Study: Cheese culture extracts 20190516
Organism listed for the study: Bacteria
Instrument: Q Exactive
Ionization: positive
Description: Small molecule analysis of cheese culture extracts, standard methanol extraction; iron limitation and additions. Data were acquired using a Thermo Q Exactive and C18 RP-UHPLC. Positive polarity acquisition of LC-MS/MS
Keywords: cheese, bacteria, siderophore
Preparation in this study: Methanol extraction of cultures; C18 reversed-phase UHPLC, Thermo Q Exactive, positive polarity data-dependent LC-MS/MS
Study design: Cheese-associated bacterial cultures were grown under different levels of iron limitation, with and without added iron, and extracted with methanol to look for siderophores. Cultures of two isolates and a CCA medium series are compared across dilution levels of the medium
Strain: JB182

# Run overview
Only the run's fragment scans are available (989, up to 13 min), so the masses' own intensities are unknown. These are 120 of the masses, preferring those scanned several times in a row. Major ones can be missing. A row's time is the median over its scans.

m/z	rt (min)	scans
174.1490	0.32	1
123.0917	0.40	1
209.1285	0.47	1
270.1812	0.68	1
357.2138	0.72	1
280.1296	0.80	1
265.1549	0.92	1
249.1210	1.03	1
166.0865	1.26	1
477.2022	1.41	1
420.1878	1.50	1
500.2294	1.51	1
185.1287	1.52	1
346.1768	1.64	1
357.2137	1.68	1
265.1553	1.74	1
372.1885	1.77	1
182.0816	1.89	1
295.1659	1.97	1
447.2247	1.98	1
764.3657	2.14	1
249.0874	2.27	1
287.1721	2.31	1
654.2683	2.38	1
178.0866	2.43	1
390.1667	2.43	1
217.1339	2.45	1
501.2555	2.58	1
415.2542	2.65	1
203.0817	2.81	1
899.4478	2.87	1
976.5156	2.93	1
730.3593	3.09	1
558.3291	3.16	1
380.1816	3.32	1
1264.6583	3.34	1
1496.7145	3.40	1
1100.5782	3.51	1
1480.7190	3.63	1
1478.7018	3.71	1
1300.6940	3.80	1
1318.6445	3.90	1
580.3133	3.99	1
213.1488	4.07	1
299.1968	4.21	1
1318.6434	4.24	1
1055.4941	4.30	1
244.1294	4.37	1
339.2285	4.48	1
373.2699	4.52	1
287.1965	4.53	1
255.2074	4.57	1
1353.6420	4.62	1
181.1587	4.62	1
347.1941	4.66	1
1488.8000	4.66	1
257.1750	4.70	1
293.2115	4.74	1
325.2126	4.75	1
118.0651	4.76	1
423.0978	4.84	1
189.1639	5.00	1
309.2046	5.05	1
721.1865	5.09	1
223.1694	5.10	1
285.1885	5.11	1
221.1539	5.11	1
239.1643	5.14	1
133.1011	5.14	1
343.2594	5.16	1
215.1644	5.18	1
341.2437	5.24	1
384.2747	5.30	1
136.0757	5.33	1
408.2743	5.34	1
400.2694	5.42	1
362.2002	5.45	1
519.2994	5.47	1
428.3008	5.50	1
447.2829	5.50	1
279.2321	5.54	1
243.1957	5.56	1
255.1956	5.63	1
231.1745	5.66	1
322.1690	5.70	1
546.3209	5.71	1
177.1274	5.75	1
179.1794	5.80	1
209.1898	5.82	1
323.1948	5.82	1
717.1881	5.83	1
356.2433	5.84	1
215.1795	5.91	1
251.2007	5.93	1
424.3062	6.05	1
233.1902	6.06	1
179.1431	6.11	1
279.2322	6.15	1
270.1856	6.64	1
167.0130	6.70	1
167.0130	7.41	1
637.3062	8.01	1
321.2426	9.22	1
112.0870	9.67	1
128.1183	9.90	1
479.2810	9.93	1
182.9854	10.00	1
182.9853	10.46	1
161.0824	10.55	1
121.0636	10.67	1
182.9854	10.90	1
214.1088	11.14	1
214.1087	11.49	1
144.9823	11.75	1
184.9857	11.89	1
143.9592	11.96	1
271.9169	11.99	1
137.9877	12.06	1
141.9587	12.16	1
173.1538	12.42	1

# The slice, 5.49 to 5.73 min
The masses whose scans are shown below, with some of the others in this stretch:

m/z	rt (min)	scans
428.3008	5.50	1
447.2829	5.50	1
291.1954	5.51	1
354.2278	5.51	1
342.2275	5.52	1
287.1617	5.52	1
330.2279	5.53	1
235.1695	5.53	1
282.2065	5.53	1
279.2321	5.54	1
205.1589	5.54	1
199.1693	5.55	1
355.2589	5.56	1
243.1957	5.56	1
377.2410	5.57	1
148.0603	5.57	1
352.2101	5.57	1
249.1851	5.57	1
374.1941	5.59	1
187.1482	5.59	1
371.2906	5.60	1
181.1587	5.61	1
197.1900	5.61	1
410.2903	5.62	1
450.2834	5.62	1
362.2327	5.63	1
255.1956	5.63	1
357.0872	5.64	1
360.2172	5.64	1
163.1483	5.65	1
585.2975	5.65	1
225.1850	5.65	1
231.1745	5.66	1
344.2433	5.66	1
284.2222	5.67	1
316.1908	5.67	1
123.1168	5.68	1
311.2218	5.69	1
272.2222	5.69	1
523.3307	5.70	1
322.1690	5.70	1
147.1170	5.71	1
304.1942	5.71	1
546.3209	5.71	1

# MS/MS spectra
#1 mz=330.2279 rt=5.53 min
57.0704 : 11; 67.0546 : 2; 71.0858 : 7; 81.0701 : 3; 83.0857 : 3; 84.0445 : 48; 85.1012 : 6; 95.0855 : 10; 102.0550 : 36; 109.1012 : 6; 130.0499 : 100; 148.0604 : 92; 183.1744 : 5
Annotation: Neutral formula C17H31NO5 ([M+H]+); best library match glutamate dodecanoic acid, SMILES CCCCCCCCCCCC(=O)NC(CCC(=O)O)C(=O)O. The spectrum does not place double bonds or branches.
Assigned peaks:
183.1744: C12H23O+
148.0604: C5H10NO4+
130.0499: C5H8NO3+
109.1012: C8H13+
102.0550: C4H8NO2+
95.0855: C7H11+
85.1012: C6H13+
84.0445: C4H6NO+
83.0857: C6H11+
81.0701: C6H9+
71.0858: C5H11+
67.0546: C5H7+
57.0704: C4H9+

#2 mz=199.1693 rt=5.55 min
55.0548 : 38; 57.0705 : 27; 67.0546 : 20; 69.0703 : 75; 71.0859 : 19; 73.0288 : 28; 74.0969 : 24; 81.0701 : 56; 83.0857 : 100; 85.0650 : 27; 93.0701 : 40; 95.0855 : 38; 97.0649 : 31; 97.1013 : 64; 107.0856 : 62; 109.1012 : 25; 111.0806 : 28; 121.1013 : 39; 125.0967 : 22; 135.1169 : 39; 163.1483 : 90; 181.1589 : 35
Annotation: Ion formula C12H23O2+; adduct and structure open.
Assigned peaks:
181.1589: C12H21O+
163.1483: C12H19+
135.1169: C10H15+
125.0967: C8H13O+
121.1013: C9H13+
111.0806: C7H11O+
109.1012: C8H13+
107.0856: C8H11+
97.1013: C7H13+
97.0649: C6H9O+
95.0855: C7H11+
93.0701: C7H9+
85.0650: C5H9O+
83.0857: C6H11+
81.0701: C6H9+
73.0288: C3H5O2+
71.0859: C5H11+
69.0703: C5H9+
67.0546: C5H7+
57.0705: C4H9+
55.0548: C4H7+

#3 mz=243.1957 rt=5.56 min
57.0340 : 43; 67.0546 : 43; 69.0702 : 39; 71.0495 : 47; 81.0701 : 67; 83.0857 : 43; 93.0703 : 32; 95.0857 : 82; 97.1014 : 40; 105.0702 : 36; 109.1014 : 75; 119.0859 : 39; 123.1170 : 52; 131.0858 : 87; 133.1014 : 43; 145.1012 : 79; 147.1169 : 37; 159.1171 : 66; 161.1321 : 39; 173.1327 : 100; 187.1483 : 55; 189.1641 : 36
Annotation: Tentative composition C14H27O3+.
Assigned peaks:
189.1641: C14H21+
173.1327: C13H17+
161.1321: C12H17+
159.1171: C12H15+
147.1169: C11H15+
145.1012: C11H13+
133.1014: C10H13+
131.0858: C10H11+
123.1170: C9H15+
119.0859: C9H11+
109.1014: C8H13+
105.0702: C8H9+
97.1014: C7H13+
95.0857: C7H11+
93.0703: C7H9+
83.0857: C6H11+
81.0701: C6H9+
71.0495: C4H7O+
69.0702: C5H9+
67.0546: C5H7+
57.0340: C3H5O+

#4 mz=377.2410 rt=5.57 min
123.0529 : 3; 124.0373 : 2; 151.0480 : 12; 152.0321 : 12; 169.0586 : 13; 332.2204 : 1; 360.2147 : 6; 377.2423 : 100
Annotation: A weak lead: FA 14:1 amide of glutamine, C19H34N2O4, [M+Na]+.
Assigned peaks:
377.2423: C19H34N2NaO4+ (precursor)
360.2147: C19H31NNaO4+
332.2204: C18H31NNaO3+
169.0586: C5H10N2NaO3+
152.0321: C5H7NNaO3+
151.0480: C5H8N2NaO2+
124.0373: C4H7NNaO2+
123.0529: C4H8N2NaO+

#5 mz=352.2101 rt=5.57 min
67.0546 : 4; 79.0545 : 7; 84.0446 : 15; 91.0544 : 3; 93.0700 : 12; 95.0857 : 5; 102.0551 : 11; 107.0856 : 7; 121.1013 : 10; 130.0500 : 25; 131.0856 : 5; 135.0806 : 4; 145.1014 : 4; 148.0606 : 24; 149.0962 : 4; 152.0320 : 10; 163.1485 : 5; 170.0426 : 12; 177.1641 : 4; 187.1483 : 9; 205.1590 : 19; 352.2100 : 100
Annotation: Appears at about the same time as scan 1, and the two masses fit one molecule, C17H31NO5, as [M+H]+ there and [M+Na]+ here. From this scan alone: Small ions: 163.1485 C12H19+, 149.0962 C10H13O+, 148.0606 C5H10NO4+, 145.1014 C11H13+, 135.0806 C9H11O+, 131.0856 C10H11+, 130.0500 C5H8NO3+, 121.1013 C9H13+, 107.0856 C8H11+, 102.0551 C4H8NO2+, 95.0857 C7H11+, 93.0700 C7H9+, 91.0544 C7H7+, 84.0446 C4H6NO+, 79.0545 C6H7+, 67.0546 C5H7+. Ranked ion formulas (unconfirmed): C17H31NNaO5+ 0.19. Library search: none.

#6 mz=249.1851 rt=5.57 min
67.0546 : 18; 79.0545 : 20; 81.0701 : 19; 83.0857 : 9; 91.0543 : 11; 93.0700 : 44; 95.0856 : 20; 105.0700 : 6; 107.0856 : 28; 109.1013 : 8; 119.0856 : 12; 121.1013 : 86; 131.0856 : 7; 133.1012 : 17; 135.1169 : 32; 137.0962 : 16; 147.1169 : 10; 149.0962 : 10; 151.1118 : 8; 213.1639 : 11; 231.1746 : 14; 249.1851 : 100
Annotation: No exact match. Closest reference: FA 18:3;O ([M+H-H2O]+ 277.2162), shifted by -28.0313 (-C2H4). Ion formula C16H25O2+. The scaffold is a hypothesis.
Assigned peaks:
249.1851: C16H25O2+ (precursor)
231.1746: C16H23O+
213.1639: C16H21+
149.0962: C10H13O+
147.1169: C11H15+
137.0962: C9H13O+
135.1169: C10H15+
133.1012: C10H13+
131.0856: C10H11+
121.1013: C9H13+
119.0856: C9H11+
109.1013: C8H13+
107.0856: C8H11+
105.0700: C8H9+
95.0856: C7H11+
93.0700: C7H9+
91.0543: C7H7+
83.0857: C6H11+
81.0701: C6H9+
79.0545: C6H7+
67.0546: C5H7+

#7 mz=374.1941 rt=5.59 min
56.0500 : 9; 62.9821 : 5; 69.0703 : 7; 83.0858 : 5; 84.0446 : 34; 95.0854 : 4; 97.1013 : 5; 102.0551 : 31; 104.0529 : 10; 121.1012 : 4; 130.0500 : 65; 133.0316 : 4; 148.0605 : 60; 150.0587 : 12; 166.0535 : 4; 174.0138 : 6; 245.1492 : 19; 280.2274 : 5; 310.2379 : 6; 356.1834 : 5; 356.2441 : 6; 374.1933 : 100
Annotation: C19H29NNaO5+; most likely C19H29NO5 as [M+Na]+. No structure assigned. This ion alone may not settle the call.
Assigned peaks:
374.1933: C19H29NNaO5+ (precursor)
356.1834: C19H27NNaO4+
148.0605: C5H10NO4+
130.0500: C5H8NO3+
121.1012: C9H13+
102.0551: C4H8NO2+
97.1013: C7H13+
95.0854: C7H11+
84.0446: C4H6NO+
83.0858: C6H11+
69.0703: C5H9+
56.0500: C3H6N+

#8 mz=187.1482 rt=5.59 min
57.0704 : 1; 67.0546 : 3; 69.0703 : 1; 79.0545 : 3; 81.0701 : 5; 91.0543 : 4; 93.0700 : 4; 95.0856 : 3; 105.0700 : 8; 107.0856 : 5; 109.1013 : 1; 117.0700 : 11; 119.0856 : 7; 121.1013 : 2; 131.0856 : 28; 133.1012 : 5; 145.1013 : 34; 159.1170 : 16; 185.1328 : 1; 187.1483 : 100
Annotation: Ion formula C14H19+; adduct and structure open.
Assigned peaks:
187.1483: C14H19+ (precursor)
159.1170: C12H15+
145.1013: C11H13+
133.1012: C10H13+
131.0856: C10H11+
121.1013: C9H13+
119.0856: C9H11+
117.0700: C9H9+
107.0856: C8H11+
105.0700: C8H9+
95.0856: C7H11+
93.0700: C7H9+
91.0543: C7H7+
81.0701: C6H9+
79.0545: C6H7+
67.0546: C5H7+

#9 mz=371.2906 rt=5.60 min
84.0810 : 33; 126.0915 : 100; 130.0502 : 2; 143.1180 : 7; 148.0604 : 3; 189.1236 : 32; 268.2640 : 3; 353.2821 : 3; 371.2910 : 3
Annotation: C20H39N2O4+; most likely C20H38N2O4 as [M+H]+. No structure assigned. Class: Carboxylic acids and derivatives.
Ranked candidates for C20H38N2O4 [M+H]+:
2-acetamido-6-(dodecanoylamino)hexanoic acid, CCCCCCCCCCCC(=O)NCCCCC(NC(C)=O)C(=O)O (0.35)
CCCCCCCCCCCC(=O)NC(CCCCNC(C)=O)C(=O)O (in silico) (0.15)
something else (0.50)
Assigned peaks:
371.2910: C20H39N2O4+ (precursor)
189.1236: C8H17N2O3+
143.1180: C7H15N2O+
126.0915: C7H12NO+
84.0810: C5H10N+

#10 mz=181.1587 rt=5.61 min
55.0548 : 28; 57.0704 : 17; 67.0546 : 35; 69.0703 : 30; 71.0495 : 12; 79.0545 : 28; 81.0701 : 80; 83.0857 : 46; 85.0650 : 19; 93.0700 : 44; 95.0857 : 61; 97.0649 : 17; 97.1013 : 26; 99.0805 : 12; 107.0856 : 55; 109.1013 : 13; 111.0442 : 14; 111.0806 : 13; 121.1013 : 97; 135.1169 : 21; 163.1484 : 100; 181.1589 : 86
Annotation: Ion formula C12H21O+; adduct and structure open.
Assigned peaks:
181.1589: C12H21O+ (precursor)
163.1484: C12H19+
135.1169: C10H15+
121.1013: C9H13+
111.0806: C7H11O+
109.1013: C8H13+
107.0856: C8H11+
99.0805: C6H11O+
97.1013: C7H13+
97.0649: C6H9O+
95.0857: C7H11+
93.0700: C7H9+
85.0650: C5H9O+
83.0857: C6H11+
81.0701: C6H9+
79.0545: C6H7+
71.0495: C4H7O+
69.0703: C5H9+
67.0546: C5H7+
57.0704: C4H9+
55.0548: C4H7+

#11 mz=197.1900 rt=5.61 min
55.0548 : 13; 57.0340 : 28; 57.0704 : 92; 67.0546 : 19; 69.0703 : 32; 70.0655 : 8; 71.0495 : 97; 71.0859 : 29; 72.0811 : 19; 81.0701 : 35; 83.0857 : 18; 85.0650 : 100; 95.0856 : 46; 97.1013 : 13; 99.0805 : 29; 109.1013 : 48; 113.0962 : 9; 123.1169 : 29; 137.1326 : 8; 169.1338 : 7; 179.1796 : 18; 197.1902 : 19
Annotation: Ion formula C13H25O+; adduct and structure open.
Assigned peaks:
197.1902: C13H25O+ (precursor)
179.1796: C13H23+
137.1326: C10H17+
123.1169: C9H15+
113.0962: C7H13O+
109.1013: C8H13+
99.0805: C6H11O+
97.1013: C7H13+
95.0856: C7H11+
85.0650: C5H9O+
83.0857: C6H11+
81.0701: C6H9+
71.0859: C5H11+
71.0495: C4H7O+
69.0703: C5H9+
67.0546: C5H7+
57.0704: C4H9+
57.0340: C3H5O+
55.0548: C4H7+

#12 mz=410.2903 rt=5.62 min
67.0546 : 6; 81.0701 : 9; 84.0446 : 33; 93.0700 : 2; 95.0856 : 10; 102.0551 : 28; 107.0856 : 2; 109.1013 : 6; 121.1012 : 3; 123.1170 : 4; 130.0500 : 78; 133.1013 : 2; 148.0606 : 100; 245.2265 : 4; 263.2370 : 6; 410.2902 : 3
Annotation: C23H40NO5+; most likely C23H39NO5 as [M+H]+. No structure assigned.
Assigned peaks:
410.2902: C23H40NO5+ (precursor)
263.2370: C18H31O+
148.0606: C5H10NO4+
130.0500: C5H8NO3+
109.1013: C8H13+
102.0551: C4H8NO2+
95.0856: C7H11+
84.0446: C4H6NO+
81.0701: C6H9+
67.0546: C5H7+

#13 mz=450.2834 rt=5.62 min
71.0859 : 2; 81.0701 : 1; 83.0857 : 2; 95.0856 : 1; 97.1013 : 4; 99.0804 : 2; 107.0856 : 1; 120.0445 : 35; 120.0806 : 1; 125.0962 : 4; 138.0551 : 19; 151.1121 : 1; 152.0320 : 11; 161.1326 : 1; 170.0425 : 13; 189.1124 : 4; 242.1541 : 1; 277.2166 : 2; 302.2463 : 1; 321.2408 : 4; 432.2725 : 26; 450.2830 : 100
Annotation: C23H41NNaO6+; most likely C23H41NO6 as [M+Na]+. No structure assigned.
Assigned peaks:
450.2830: C23H41NNaO6+ (precursor)
432.2725: C23H39NNaO5+
321.2408: C18H34NaO3+
302.2463: C18H33NNaO+
277.2166: C18H29O2+
189.1124: C9H17O4+
170.0425: C5H9NNaO4+
152.0320: C5H7NNaO3+
138.0551: C7H8NO2+
125.0962: C8H13O+
120.0445: C7H6NO+
99.0804: C6H11O+
97.1013: C7H13+
83.0857: C6H11+
71.0859: C5H11+

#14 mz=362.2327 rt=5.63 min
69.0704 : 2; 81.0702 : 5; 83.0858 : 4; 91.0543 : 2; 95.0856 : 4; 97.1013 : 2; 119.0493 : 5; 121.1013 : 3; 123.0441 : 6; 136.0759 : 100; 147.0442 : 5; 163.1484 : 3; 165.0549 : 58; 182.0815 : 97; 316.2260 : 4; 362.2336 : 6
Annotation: A weak lead: FA 12:1 amide of tyrosine, C21H31NO4, [M+H]+.
Assigned peaks:
362.2336: C21H32NO4+ (precursor)
182.0815: C9H12NO3+
165.0549: C9H9O3+
147.0442: C9H7O2+
136.0759: C8H10NO+
123.0441: C7H7O2+
119.0493: C8H7O+
81.0702: C6H9+

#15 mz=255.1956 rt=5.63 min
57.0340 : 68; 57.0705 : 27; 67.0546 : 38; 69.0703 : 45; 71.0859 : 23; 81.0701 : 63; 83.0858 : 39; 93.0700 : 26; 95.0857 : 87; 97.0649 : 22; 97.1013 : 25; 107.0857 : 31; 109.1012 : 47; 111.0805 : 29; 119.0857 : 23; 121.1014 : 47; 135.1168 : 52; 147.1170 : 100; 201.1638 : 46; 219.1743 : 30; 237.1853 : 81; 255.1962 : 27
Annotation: Losses from the precursor: H2O to 237.1853, 2 H2O to 219.1743, 3 H2O to 201.1638. Small ions: 135.1168 C10H15+, 121.1014 C9H13+, 111.0805 C7H11O+, 109.1012 C8H13+, 107.0857 C8H11+, 97.1013 C7H13+, 97.0649 C6H9O+, 95.0857 C7H11+, 93.0700 C7H9+, 83.0858 C6H11+, 81.0701 C6H9+, 71.0859 C5H11+, 69.0703 C5H9+, 67.0546 C5H7+, 57.0705 C4H9+, 57.0340 C3H5O+. Formula: undetermined. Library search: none.

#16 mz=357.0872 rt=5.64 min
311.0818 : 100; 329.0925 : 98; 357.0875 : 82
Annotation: C21H13N2O4+; most likely C21H12N2O4 as [M+H]+. No structure assigned.
Ranked candidates for C21H12N2O4 [M+H]+:
Malasseziazole B, O=Cc1c2[nH]c3ccccc3c2c(C(=O)C(=O)O)c2[nH]c3ccccc3c12 (0.07)
O=C(O)c1cccc2[nH]c3cc4c(=O)c5ccccc5[nH]c4cc3c(=O)c12 (0.06)
O=C(O)c1cc2c([nH]c3ccccc32)c(-c2coc3ccccc3c2=O)n1 (in silico) (0.03)
something else (0.84)
Assigned peaks:
357.0875: C21H13N2O4+ (precursor)
329.0925: C20H13N2O3+
311.0818: C20H11N2O2+

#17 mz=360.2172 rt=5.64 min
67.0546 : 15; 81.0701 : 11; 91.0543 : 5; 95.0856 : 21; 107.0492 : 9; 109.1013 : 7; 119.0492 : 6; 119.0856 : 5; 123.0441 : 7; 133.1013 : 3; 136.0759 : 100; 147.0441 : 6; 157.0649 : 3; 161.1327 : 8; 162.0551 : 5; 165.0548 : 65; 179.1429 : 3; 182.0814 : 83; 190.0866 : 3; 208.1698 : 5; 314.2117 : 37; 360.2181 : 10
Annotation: C21H29NO4, seen as [M+H]+: FA 12:2 amide of tyrosine.
Assigned peaks:
360.2181: C21H30NO4+ (precursor)
314.2117: C20H28NO2+
208.1698: C13H22NO+
190.0866: C11H12NO2+
182.0814: C9H12NO3+
179.1429: C12H19O+
165.0548: C9H9O3+
162.0551: C9H8NO2+
161.1327: C12H17+
157.0649: C11H9O+
147.0441: C9H7O2+
136.0759: C8H10NO+
133.1013: C10H13+
123.0441: C7H7O2+
119.0856: C9H11+
119.0492: C8H7O+
109.1013: C8H13+
107.0492: C7H7O+
95.0856: C7H11+
91.0543: C7H7+
81.0701: C6H9+
67.0546: C5H7+

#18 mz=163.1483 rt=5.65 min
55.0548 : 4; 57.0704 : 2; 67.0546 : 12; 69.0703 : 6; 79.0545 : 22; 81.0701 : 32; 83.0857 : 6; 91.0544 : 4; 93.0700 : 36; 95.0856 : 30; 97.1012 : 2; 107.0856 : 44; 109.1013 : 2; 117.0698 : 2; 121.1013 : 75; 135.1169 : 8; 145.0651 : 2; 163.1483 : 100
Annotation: Ion formula C12H19+; adduct and structure open.
Assigned peaks:
163.1483: C12H19+ (precursor)
135.1169: C10H15+
121.1013: C9H13+
107.0856: C8H11+
95.0856: C7H11+
93.0700: C7H9+
91.0544: C7H7+
83.0857: C6H11+
81.0701: C6H9+
79.0545: C6H7+
69.0703: C5H9+
67.0546: C5H7+
55.0548: C4H7+

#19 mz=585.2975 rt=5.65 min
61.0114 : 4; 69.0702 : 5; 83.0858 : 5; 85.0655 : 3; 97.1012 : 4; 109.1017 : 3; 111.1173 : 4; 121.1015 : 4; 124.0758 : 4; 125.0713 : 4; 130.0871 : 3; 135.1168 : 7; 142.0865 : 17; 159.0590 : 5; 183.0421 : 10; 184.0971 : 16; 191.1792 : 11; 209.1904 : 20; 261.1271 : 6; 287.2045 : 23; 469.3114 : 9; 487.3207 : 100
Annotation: C25H50N2O9PS+; most likely C25H49N2O9PS as [M+H]+. No structure assigned.
Ranked candidates for C25H49N2O9PS [M+H]+:
CCCCCCCCCCCC(O)CC(=O)SCCNC(=O)CCNC(=O)C(O)C(C)(C)COP(=O)(O)O (0.15)
CC(C)(COP(=O)(O)O)C(O)C(=O)NCCC(=O)NCCSC(=O)CCCCCCCCCCCCCO (in silico) (0.11)
something else (0.74)
Assigned peaks:
487.3207: C25H47N2O5S+
287.2045: C16H31O2S+
209.1904: C14H25O+
191.1792: C14H23+
184.0971: C9H14NO3+
183.0421: C5H12O5P+
159.0590: C6H11N2OS+
142.0865: C7H12NO2+
135.1168: C10H15+
125.0713: C6H9N2O+
124.0758: C7H10NO+
97.1012: C7H13+
83.0858: C6H11+
69.0702: C5H9+

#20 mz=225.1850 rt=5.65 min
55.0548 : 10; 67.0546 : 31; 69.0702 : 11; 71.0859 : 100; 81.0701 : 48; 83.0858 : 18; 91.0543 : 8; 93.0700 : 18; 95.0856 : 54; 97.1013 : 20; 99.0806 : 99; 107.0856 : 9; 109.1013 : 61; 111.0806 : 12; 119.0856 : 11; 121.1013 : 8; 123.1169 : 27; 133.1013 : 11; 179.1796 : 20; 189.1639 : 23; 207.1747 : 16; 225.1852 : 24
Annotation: Ion formula C14H25O2+; adduct and structure open.
Assigned peaks:
225.1852: C14H25O2+ (precursor)
207.1747: C14H23O+
189.1639: C14H21+
179.1796: C13H23+
123.1169: C9H15+
121.1013: C9H13+
119.0856: C9H11+
111.0806: C7H11O+
109.1013: C8H13+
107.0856: C8H11+
99.0806: C6H11O+
97.1013: C7H13+
95.0856: C7H11+
93.0700: C7H9+
91.0543: C7H7+
83.0858: C6H11+
81.0701: C6H9+
71.0859: C5H11+
69.0702: C5H9+
67.0546: C5H7+
55.0548: C4H7+

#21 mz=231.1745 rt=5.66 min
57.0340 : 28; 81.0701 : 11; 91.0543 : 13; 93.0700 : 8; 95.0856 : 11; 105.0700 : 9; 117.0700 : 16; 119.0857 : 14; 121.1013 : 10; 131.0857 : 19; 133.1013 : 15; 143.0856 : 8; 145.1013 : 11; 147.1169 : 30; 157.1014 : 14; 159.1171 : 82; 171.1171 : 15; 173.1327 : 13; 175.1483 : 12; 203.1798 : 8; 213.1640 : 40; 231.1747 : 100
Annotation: Ion formula C16H23O+; adduct and structure open.
Assigned peaks:
231.1747: C16H23O+ (precursor)
213.1640: C16H21+
203.1798: C15H23+
175.1483: C13H19+
173.1327: C13H17+
171.1171: C13H15+
159.1171: C12H15+
157.1014: C12H13+
147.1169: C11H15+
145.1013: C11H13+
143.0856: C11H11+
133.1013: C10H13+
131.0857: C10H11+
121.1013: C9H13+
119.0857: C9H11+
117.0700: C9H9+
105.0700: C8H9+
95.0856: C7H11+
93.0700: C7H9+
91.0543: C7H7+
81.0701: C6H9+
57.0340: C3H5O+

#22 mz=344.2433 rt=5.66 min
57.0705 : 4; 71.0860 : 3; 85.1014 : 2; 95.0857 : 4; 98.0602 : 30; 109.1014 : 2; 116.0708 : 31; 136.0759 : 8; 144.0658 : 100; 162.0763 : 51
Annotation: C18H34NO5+; most likely C18H33NO5 as [M+H]+. No structure assigned.
Assigned peaks:
162.0763: C6H12NO4+
144.0658: C6H10NO3+
136.0759: C8H10NO+
116.0708: C5H10NO2+
98.0602: C5H8NO+
57.0705: C4H9+

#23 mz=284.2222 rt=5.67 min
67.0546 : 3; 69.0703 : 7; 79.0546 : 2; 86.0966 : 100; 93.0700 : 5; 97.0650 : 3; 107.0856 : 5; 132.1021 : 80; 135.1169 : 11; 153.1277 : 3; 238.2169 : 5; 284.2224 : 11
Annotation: C16H30NO3+; most likely C16H29NO3 as [M+H]+. No structure assigned. Class: Carboxylic acids and derivatives.
Assigned peaks:
284.2224: C16H30NO3+ (precursor)
238.2169: C15H28NO+
135.1169: C10H15+
132.1021: C6H14NO2+
107.0856: C8H11+
93.0700: C7H9+
86.0966: C5H12N+
69.0703: C5H9+

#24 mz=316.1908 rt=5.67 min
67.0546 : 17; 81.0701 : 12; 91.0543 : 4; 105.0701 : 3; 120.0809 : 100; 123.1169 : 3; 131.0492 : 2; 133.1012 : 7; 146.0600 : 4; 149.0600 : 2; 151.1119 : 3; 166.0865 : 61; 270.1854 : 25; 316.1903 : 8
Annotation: C19H25NO3, seen as [M+H]+: FA 10:2 amide of phenylalanine. Double-bond position and branching are not determined.
Assigned peaks:
316.1903: C19H26NO3+ (precursor)
270.1854: C18H24NO+
166.0865: C9H12NO2+
151.1119: C10H15O+
149.0600: C9H9O2+
146.0600: C9H8NO+
133.1012: C10H13+
131.0492: C9H7O+
123.1169: C9H15+
120.0809: C8H10N+
105.0701: C8H9+
91.0543: C7H7+
81.0701: C6H9+
67.0546: C5H7+

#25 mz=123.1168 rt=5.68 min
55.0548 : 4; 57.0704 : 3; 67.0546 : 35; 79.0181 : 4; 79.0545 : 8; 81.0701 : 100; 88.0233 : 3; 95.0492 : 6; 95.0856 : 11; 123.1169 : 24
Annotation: Ion formula C9H15+; adduct and structure open. Possibly formed in the source.
Assigned peaks:
123.1169: C9H15+ (precursor)
95.0856: C7H11+
81.0701: C6H9+
79.0545: C6H7+
67.0546: C5H7+

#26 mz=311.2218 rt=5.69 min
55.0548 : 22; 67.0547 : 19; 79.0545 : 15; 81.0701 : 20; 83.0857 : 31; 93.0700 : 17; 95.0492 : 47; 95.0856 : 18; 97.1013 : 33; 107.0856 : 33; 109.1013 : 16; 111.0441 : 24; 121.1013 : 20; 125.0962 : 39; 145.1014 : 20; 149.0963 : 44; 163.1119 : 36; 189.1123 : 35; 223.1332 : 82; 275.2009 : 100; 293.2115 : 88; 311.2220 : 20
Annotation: Ion formula C18H31O4+; adduct and structure open.
Assigned peaks:
311.2220: C18H31O4+ (precursor)
293.2115: C18H29O3+
275.2009: C18H27O2+
223.1332: C13H19O3+
189.1123: C9H17O4+
163.1119: C11H15O+
149.0963: C10H13O+
145.1014: C11H13+
125.0962: C8H13O+
121.1013: C9H13+
111.0441: C6H7O2+
109.1013: C8H13+
107.0856: C8H11+
97.1013: C7H13+
95.0856: C7H11+
95.0492: C6H7O+
93.0700: C7H9+
83.0857: C6H11+
81.0701: C6H9+
79.0545: C6H7+
67.0547: C5H7+
55.0548: C4H7+

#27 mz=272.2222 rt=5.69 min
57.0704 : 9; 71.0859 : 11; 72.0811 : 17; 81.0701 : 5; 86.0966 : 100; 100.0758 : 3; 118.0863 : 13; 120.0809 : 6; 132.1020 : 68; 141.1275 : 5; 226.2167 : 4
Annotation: C15H30NO3+; most likely C15H29NO3 as [M+H]+. No structure assigned.
Ranked candidates for C15H29NO3 [M+H]+:
Leu-C9:0, CCCCCCCCC(=O)NC(CC(C)C)C(=O)O (in silico) (0.12)
4-methyl-2-(7-methyloctanoylamino)pentanoic acid, CC(C)CCCCCC(=O)NC(CC(C)C)C(=O)O (0.04)
something else (0.84)
Assigned peaks:
226.2167: C14H28NO+
141.1275: C9H17O+
132.1020: C6H14NO2+
120.0809: C8H10N+
118.0863: C5H12NO2+
86.0966: C5H12N+
81.0701: C6H9+
72.0811: C4H10N+
71.0859: C5H11+
57.0704: C4H9+

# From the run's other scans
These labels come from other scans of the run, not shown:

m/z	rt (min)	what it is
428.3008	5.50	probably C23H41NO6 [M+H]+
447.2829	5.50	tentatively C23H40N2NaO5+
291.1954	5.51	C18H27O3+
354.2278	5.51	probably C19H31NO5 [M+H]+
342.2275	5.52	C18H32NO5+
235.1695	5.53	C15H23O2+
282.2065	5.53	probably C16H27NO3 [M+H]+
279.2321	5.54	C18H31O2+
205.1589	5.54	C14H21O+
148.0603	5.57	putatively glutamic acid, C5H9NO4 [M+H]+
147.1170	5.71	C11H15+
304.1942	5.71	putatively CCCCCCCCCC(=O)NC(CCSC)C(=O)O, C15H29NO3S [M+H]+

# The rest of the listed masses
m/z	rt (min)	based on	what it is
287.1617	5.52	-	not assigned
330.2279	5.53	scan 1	putatively glutamate dodecanoic acid or an isomer, C17H31NO5 [M+H]+
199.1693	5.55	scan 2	C12H23O2+
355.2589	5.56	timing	probably [M+H]+ of the molecule that gives 377.2410 (tentatively FA 14:1 amide of glutamine)
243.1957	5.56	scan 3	tentatively C14H27O3+
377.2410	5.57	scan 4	tentatively FA 14:1 amide of glutamine, C19H34N2O4 [M+Na]+
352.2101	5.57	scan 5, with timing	probably [M+Na]+ of the molecule that gives 330.2279 (putatively glutamate dodecanoic acid or an isomer)
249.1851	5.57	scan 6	C16H25O2+
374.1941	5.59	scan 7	probably C19H29NO5 [M+Na]+
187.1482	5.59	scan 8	C14H19+
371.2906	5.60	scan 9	probably C20H38N2O4 [M+H]+
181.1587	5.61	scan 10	C12H21O+
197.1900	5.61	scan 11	C13H25O+
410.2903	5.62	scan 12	probably C23H39NO5 [M+H]+
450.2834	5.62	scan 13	probably C23H41NO6 [M+Na]+
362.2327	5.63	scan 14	tentatively FA 12:1 amide of tyrosine, C21H31NO4 [M+H]+
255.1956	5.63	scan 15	not assigned
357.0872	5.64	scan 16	probably C21H12N2O4 [M+H]+
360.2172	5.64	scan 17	putatively FA 12:2 amide of tyrosine, C21H29NO4 [M+H]+
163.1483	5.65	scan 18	C12H19+
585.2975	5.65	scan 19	probably C25H49N2O9PS [M+H]+
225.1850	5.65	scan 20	C14H25O2+
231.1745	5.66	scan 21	C16H23O+
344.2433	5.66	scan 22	probably C18H33NO5 [M+H]+
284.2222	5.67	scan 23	probably C16H29NO3 [M+H]+
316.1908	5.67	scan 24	putatively FA 10:2 amide of phenylalanine, C19H25NO3 [M+H]+
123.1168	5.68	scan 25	C9H15+
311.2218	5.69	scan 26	C18H31O4+
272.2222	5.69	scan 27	probably C15H29NO3 [M+H]+
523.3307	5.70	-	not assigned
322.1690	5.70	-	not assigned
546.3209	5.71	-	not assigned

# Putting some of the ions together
- At 5.53 min, 2 masses probably come from one molecule, putatively glutamate dodecanoic acid or an isomer (C17H31NO5): 330.2279 [M+H]+ and 352.2101 [M+Na]+.
- At 5.57 min, 2 masses probably come from one molecule, tentatively FA 14:1 amide of glutamine (C19H34N2O4): 377.2410 [M+Na]+ and 355.2589 [M+H]+.